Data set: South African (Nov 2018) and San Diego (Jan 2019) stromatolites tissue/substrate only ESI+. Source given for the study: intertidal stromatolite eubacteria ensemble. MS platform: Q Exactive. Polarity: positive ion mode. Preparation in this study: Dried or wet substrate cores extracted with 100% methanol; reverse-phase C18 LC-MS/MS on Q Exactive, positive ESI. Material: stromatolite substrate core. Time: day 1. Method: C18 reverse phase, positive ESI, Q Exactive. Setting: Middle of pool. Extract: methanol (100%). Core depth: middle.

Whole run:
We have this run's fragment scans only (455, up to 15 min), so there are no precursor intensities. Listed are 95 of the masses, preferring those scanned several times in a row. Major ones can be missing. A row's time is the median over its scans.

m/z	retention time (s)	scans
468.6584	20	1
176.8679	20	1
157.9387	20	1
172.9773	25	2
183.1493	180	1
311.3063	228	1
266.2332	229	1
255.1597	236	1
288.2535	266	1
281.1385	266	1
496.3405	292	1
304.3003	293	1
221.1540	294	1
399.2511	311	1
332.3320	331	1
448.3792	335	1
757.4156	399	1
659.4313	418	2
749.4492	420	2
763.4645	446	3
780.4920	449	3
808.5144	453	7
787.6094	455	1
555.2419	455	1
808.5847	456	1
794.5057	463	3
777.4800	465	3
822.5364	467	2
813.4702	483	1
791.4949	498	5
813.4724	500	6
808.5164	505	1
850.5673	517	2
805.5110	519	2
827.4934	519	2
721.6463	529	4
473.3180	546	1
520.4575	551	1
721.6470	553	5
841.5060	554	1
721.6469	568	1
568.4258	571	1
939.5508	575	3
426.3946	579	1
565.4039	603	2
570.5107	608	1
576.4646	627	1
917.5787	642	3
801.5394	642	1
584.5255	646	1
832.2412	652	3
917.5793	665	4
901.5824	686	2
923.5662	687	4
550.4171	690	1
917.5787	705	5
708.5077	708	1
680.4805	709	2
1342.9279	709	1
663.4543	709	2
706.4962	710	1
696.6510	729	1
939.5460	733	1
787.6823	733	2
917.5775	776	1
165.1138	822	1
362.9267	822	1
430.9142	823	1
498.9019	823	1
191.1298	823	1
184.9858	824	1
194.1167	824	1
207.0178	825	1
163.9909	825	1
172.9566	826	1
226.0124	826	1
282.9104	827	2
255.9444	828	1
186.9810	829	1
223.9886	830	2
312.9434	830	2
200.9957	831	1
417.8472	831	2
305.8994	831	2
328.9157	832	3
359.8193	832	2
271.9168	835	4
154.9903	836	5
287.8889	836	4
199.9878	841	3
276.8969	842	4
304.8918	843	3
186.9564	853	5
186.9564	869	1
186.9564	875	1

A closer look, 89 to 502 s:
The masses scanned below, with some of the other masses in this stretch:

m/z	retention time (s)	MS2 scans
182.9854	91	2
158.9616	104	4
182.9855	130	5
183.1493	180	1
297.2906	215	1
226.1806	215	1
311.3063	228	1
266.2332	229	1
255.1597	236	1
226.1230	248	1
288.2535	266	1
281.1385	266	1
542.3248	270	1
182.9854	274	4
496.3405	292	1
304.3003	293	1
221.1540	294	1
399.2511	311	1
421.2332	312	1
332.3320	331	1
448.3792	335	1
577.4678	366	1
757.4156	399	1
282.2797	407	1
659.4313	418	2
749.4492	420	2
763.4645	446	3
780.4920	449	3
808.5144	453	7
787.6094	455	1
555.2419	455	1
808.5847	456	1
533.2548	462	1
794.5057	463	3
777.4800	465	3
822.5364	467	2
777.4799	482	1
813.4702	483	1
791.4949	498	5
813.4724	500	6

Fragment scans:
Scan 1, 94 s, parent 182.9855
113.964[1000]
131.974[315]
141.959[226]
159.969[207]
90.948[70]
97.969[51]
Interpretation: Likely inorganic or metal-containing ion.

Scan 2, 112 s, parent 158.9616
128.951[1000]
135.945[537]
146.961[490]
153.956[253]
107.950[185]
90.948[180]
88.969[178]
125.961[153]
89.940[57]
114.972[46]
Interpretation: Likely salt cluster ion.

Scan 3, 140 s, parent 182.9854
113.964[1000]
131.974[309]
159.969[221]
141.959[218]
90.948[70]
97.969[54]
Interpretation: Likely inorganic or metal-containing ion.

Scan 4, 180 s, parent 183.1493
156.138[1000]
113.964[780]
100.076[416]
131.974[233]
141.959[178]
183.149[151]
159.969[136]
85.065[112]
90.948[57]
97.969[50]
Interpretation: C10H19N2O+; most likely C10H18N2O as [M+H]+. No structure assigned. This scan alone may not settle the call.
Fragment ions:
85.065 C5H9O+
100.076 C5H10NO+
156.138 C9H18NO+
183.149 C10H19N2O+ precursor

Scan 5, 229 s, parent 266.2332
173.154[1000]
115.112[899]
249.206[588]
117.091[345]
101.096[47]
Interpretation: Likely Tri(propylene glycol) butyl ether, CCCCOCC(C)OCC(C)OCC(C)O (C13H28O4, [M+NH4]+). Class: Organooxygen compounds.
Structure candidates for C13H28O4 [M+NH4]+, most likely first:
Tri(propylene glycol) butyl ether, CCCCOCC(C)OCC(C)OCC(C)O, p=0.71
3-[3-(3-butoxypropoxy)propoxy]propan-1-ol, CCCCOCCCOCCCOCCCO, p=0.08
none of these, p=0.21
Fragment ions:
101.096 C6H13O+
115.112 C7H15O+
117.091 C6H13O2+
173.154 C10H21O2+
249.206 C13H29O4+

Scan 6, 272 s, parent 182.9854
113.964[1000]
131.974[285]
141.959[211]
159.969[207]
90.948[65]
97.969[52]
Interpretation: Likely inorganic or metal-containing ion.

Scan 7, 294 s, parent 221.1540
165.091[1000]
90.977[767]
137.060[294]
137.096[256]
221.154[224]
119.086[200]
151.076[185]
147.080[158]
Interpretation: Tentatively 2,6-Di-tert-butyl-1,4-benzoquinone, CC(C)(C)C1=CC(=O)C=C(C(C)(C)C)C1=O (C14H20O2, [M+H]+).
Structure candidates for C14H20O2 [M+H]+, most likely first:
2,6-Di-tert-butyl-1,4-benzoquinone, CC(C)(C)C1=CC(=O)C=C(C(C)(C)C)C1=O, p=0.63
CC(C)(C)C1=CC(=O)C(C(C)(C)C)=CC1=O, p=0.07
2,2,5,7,8-Pentamethyl-6-chromanol, Cc1c(C)c2c(c(C)c1O)CCC(C)(C)O2, p=0.06
2,6-di(butan-2-yl)cyclohexa-2,5-diene-1,4-dione, CCC(C)C1=CC(=O)C=C(C(C)CC)C1=O, p=0.04
none of these, p=0.20
Fragment ions:
119.086 C9H11+
137.060 C8H9O2+
137.096 C9H13O+
147.080 C10H11O+
151.076 C9H11O2+
165.091 C10H13O2+
221.154 C14H21O2+ precursor

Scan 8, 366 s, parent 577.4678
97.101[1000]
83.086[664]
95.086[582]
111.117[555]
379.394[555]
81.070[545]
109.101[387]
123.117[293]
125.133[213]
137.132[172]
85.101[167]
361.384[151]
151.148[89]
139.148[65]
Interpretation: [M+H]+ of C32H64O8; probably CC(O)CCCCCCCCCCCCCCCCCCCCCC(O)CCOC1OC(CO)C(O)C(O)C1O or a near isomer. Class: Fatty Acyls.
Fragment ions:
81.070 C6H9+
83.086 C6H11+
85.101 C6H13+
95.086 C7H11+
97.101 C7H13+
109.101 C8H13+
111.117 C8H15+
123.117 C9H15+
125.133 C9H17+
137.132 C10H17+
139.148 C10H19+
151.148 C11H19+
379.394 C26H51O+

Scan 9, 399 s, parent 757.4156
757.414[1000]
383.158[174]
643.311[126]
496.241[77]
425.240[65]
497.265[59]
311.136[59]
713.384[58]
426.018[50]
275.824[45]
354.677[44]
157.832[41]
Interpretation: C41H58N4NaO8+; most likely C41H58N4O8 as [M+Na]+. No structure assigned. Class: Peptidomimetics. Another ion of the same compound would help confirm this.
Fragment ions:
496.241 C25H35N3NaO6+
757.414 C41H58N4NaO8+ precursor

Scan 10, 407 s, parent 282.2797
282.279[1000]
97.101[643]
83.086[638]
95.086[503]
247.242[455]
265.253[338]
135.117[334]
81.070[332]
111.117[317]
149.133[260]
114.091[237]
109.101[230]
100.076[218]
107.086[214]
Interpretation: A weak lead: FA 18:1 amide, C18H35NO, [M+H]+.
Fragment ions:
81.070 C6H9+
83.086 C6H11+
95.086 C7H11+
97.101 C7H13+
100.076 C5H10NO+
107.086 C8H11+
109.101 C8H13+
111.117 C8H15+
114.091 C6H12NO+
135.117 C10H15+
149.133 C11H17+
247.242 C18H31+
265.253 C18H33O+
282.279 C18H36NO+ precursor

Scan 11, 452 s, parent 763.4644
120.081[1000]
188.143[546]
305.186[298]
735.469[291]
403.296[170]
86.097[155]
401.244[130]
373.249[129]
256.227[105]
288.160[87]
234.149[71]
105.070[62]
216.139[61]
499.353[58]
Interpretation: C43H63N4O8+; most likely C43H62N4O8 as [M+H]+. No structure assigned. Class: Peptidomimetics.
Fragment ions:
86.097 C5H12N+
105.070 C8H9+
120.081 C8H10N+
188.143 C13H18N+
216.139 C14H18NO+
234.149 C14H20NO2+
256.227 C15H30NO2+
288.160 C17H22NO3+
305.186 C17H25N2O3+
373.249 C22H33N2O3+
401.244 C23H33N2O4+
403.296 C24H39N2O3+
499.353 C30H47N2O4+
735.469 C42H63N4O7+

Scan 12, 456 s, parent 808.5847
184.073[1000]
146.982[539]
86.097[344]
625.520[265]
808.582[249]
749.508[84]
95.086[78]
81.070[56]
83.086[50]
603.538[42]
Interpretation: Best ion formula, uncertain: C44H84NNaO8P+. Class: Glycerophospholipids.
Fragment ions:
81.070 C6H9+
83.086 C6H11+
86.097 C5H12N+
95.086 C7H11+
146.982 C2H5NaO4P+
749.508 C41H75NaO8P+
808.582 C44H84NNaO8P+ precursor

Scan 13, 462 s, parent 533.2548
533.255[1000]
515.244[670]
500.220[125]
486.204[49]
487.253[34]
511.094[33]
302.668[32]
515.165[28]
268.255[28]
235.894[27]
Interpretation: C33H33N4O3+; most likely C33H32N4O3 as [M+H]+. No structure assigned. Class: Tetrapyrroles and derivatives.
Fragment ions:
500.220 C32H28N4O2+•
515.244 C33H31N4O2+
533.255 C33H33N4O3+ precursor

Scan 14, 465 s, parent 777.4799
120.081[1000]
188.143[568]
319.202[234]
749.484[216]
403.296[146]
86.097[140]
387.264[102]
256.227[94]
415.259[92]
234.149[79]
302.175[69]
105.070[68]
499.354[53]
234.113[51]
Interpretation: C44H65N4O8+; most likely C44H64N4O8 as [M+H]+. No structure assigned. Class: Peptidomimetics.
Fragment ions:
86.097 C5H12N+
105.070 C8H9+
120.081 C8H10N+
188.143 C13H18N+
234.113 C13H16NO3+
234.149 C14H20NO2+
256.227 C15H30NO2+
302.175 C18H24NO3+
319.202 C18H27N2O3+
387.264 C23H35N2O3+
403.296 C24H39N2O3+
415.259 C24H35N2O4+
499.354 C30H47N2O4+
749.484 C43H65N4O7+

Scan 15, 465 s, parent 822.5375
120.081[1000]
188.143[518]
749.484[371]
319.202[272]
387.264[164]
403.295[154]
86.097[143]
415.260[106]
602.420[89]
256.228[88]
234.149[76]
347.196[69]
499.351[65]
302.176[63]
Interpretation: Small ions: 120.081 C8H10N+, 86.097 C5H12N+. Often a marker: 120.081 (phenylalanine immonium); isomers are possible.

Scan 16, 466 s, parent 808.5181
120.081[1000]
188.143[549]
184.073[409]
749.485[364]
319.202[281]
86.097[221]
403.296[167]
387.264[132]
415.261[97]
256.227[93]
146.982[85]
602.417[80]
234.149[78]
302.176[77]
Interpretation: Small ions: 120.081 C8H10N+, 86.097 C5H12N+. Often a marker: 120.081 (phenylalanine immonium); isomers are possible.

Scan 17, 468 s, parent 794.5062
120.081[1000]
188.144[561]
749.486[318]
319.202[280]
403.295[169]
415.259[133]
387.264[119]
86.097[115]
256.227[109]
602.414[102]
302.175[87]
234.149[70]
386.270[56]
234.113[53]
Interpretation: Elutes with scan 14, and together they fit one molecule, C44H64N4O8, as [M+H]+ there and [M+NH4]+ here. The ion is then C44H68N5O8+.
Fragment ions:
86.097 C5H12N+
120.081 C8H10N+
188.144 C13H18N+
234.113 C13H16NO3+
234.149 C14H20NO2+
256.227 C15H30NO2+
302.175 C18H24NO3+
319.202 C18H27N2O3+
386.270 C24H36NO3+
387.264 C23H35N2O3+
403.295 C24H39N2O3+
415.259 C24H35N2O4+
749.486 C43H65N4O7+

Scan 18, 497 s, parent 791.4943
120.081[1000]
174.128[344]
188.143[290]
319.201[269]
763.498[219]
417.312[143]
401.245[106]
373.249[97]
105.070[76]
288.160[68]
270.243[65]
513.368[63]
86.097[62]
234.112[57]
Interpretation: Neutral losses: CO to 763.498. Small ions: 174.128 C12H16N+, 120.081 C8H10N+, 105.070 C8H9+, 86.097 C5H12N+. Often a marker: 120.081 (phenylalanine immonium); isomers are possible.

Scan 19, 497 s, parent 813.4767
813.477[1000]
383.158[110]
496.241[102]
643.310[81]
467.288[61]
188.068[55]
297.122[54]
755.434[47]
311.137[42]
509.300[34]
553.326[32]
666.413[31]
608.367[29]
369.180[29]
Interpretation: Best ion formula, uncertain: C45H66N4NaO8+. Another ion of the same compound would help confirm this.
Fragment ions:
188.068 C9H11NNaO2+
311.137 C16H20N2NaO3+
496.241 C25H35N3NaO6+
643.310 C34H44N4NaO7+
755.434 C42H60N4NaO7+
813.477 C45H66N4NaO8+ precursor

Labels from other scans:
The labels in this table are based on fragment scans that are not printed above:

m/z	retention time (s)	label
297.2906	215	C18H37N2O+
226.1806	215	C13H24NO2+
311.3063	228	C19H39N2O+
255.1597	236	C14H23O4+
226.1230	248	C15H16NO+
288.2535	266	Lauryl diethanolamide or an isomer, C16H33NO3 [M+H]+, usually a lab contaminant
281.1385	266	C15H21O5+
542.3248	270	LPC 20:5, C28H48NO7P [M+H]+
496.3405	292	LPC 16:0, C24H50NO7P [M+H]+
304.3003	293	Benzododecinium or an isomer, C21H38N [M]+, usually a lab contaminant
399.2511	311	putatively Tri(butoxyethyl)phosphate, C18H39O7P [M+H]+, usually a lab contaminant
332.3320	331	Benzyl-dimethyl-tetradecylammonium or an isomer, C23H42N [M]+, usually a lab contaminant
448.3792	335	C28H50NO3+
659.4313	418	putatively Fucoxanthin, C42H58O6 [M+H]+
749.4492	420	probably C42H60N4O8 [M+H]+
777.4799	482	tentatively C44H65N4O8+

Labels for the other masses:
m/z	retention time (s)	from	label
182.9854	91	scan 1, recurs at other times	probably an inorganic or metal-containing ion (perhaps background, or a peak's tail)
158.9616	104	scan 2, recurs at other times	probably a salt cluster ion (perhaps background, or a peak's tail)
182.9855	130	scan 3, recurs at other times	probably an inorganic or metal-containing ion (perhaps background, or a peak's tail)
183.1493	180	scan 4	probably C10H18N2O [M+H]+
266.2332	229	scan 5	likely Tri(propylene glycol) butyl ether, C13H28O4 [M+NH4]+, usually a lab contaminant
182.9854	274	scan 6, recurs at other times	probably an inorganic or metal-containing ion (perhaps background, or a peak's tail)
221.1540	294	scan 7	tentatively 2,6-Di-tert-butyl-1,4-benzoquinone, C14H20O2 [M+H]+, usually a lab contaminant
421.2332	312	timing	probably [M+Na]+ of the molecule that gives 399.2511 (putatively Tri(butoxyethyl)phosphate), usually a lab contaminant
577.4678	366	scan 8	likely CC(O)CCCCCCCCCCCCCCCCCCCCCC(O)CCOC1OC(CO)C(O)C(O)C1O or an isomer, C32H64O8 [M+H]+
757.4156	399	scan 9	probably C41H58N4O8 [M+Na]+
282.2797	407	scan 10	tentatively FA 18:1 amide, C18H35NO [M+H]+, usually a lab contaminant
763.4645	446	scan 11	probably C43H62N4O8 [M+H]+
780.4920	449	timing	probably [M+NH4]+ of the molecule that gives 763.4645 (C43H62N4O8)
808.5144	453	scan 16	not assigned
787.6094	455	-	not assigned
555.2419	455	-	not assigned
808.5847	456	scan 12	tentatively C44H84NNaO8P+
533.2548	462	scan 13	probably C33H32N4O3 [M+H]+
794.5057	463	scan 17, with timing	probably [M+NH4]+ of the molecule that gives 777.4800 (C44H64N4O8)
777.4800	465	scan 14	probably C44H64N4O8 [M+H]+
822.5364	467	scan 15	not assigned
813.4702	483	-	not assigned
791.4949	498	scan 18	not assigned
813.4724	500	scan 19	tentatively C45H66N4NaO8+

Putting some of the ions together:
- At 311 s, 2 masses probably come from one molecule, putatively Tri(butoxyethyl)phosphate (C18H39O7P), usually a lab contaminant: 399.2511 [M+H]+ and 421.2332 [M+Na]+.
- At 446 s, 2 masses probably come from one molecule, C43H62N4O8: 763.4645 [M+H]+ and 780.4920 [M+NH4]+.
- At 465 s, 2 masses probably come from one molecule, C44H64N4O8: 777.4800 [M+H]+ and 794.5057 [M+NH4]+.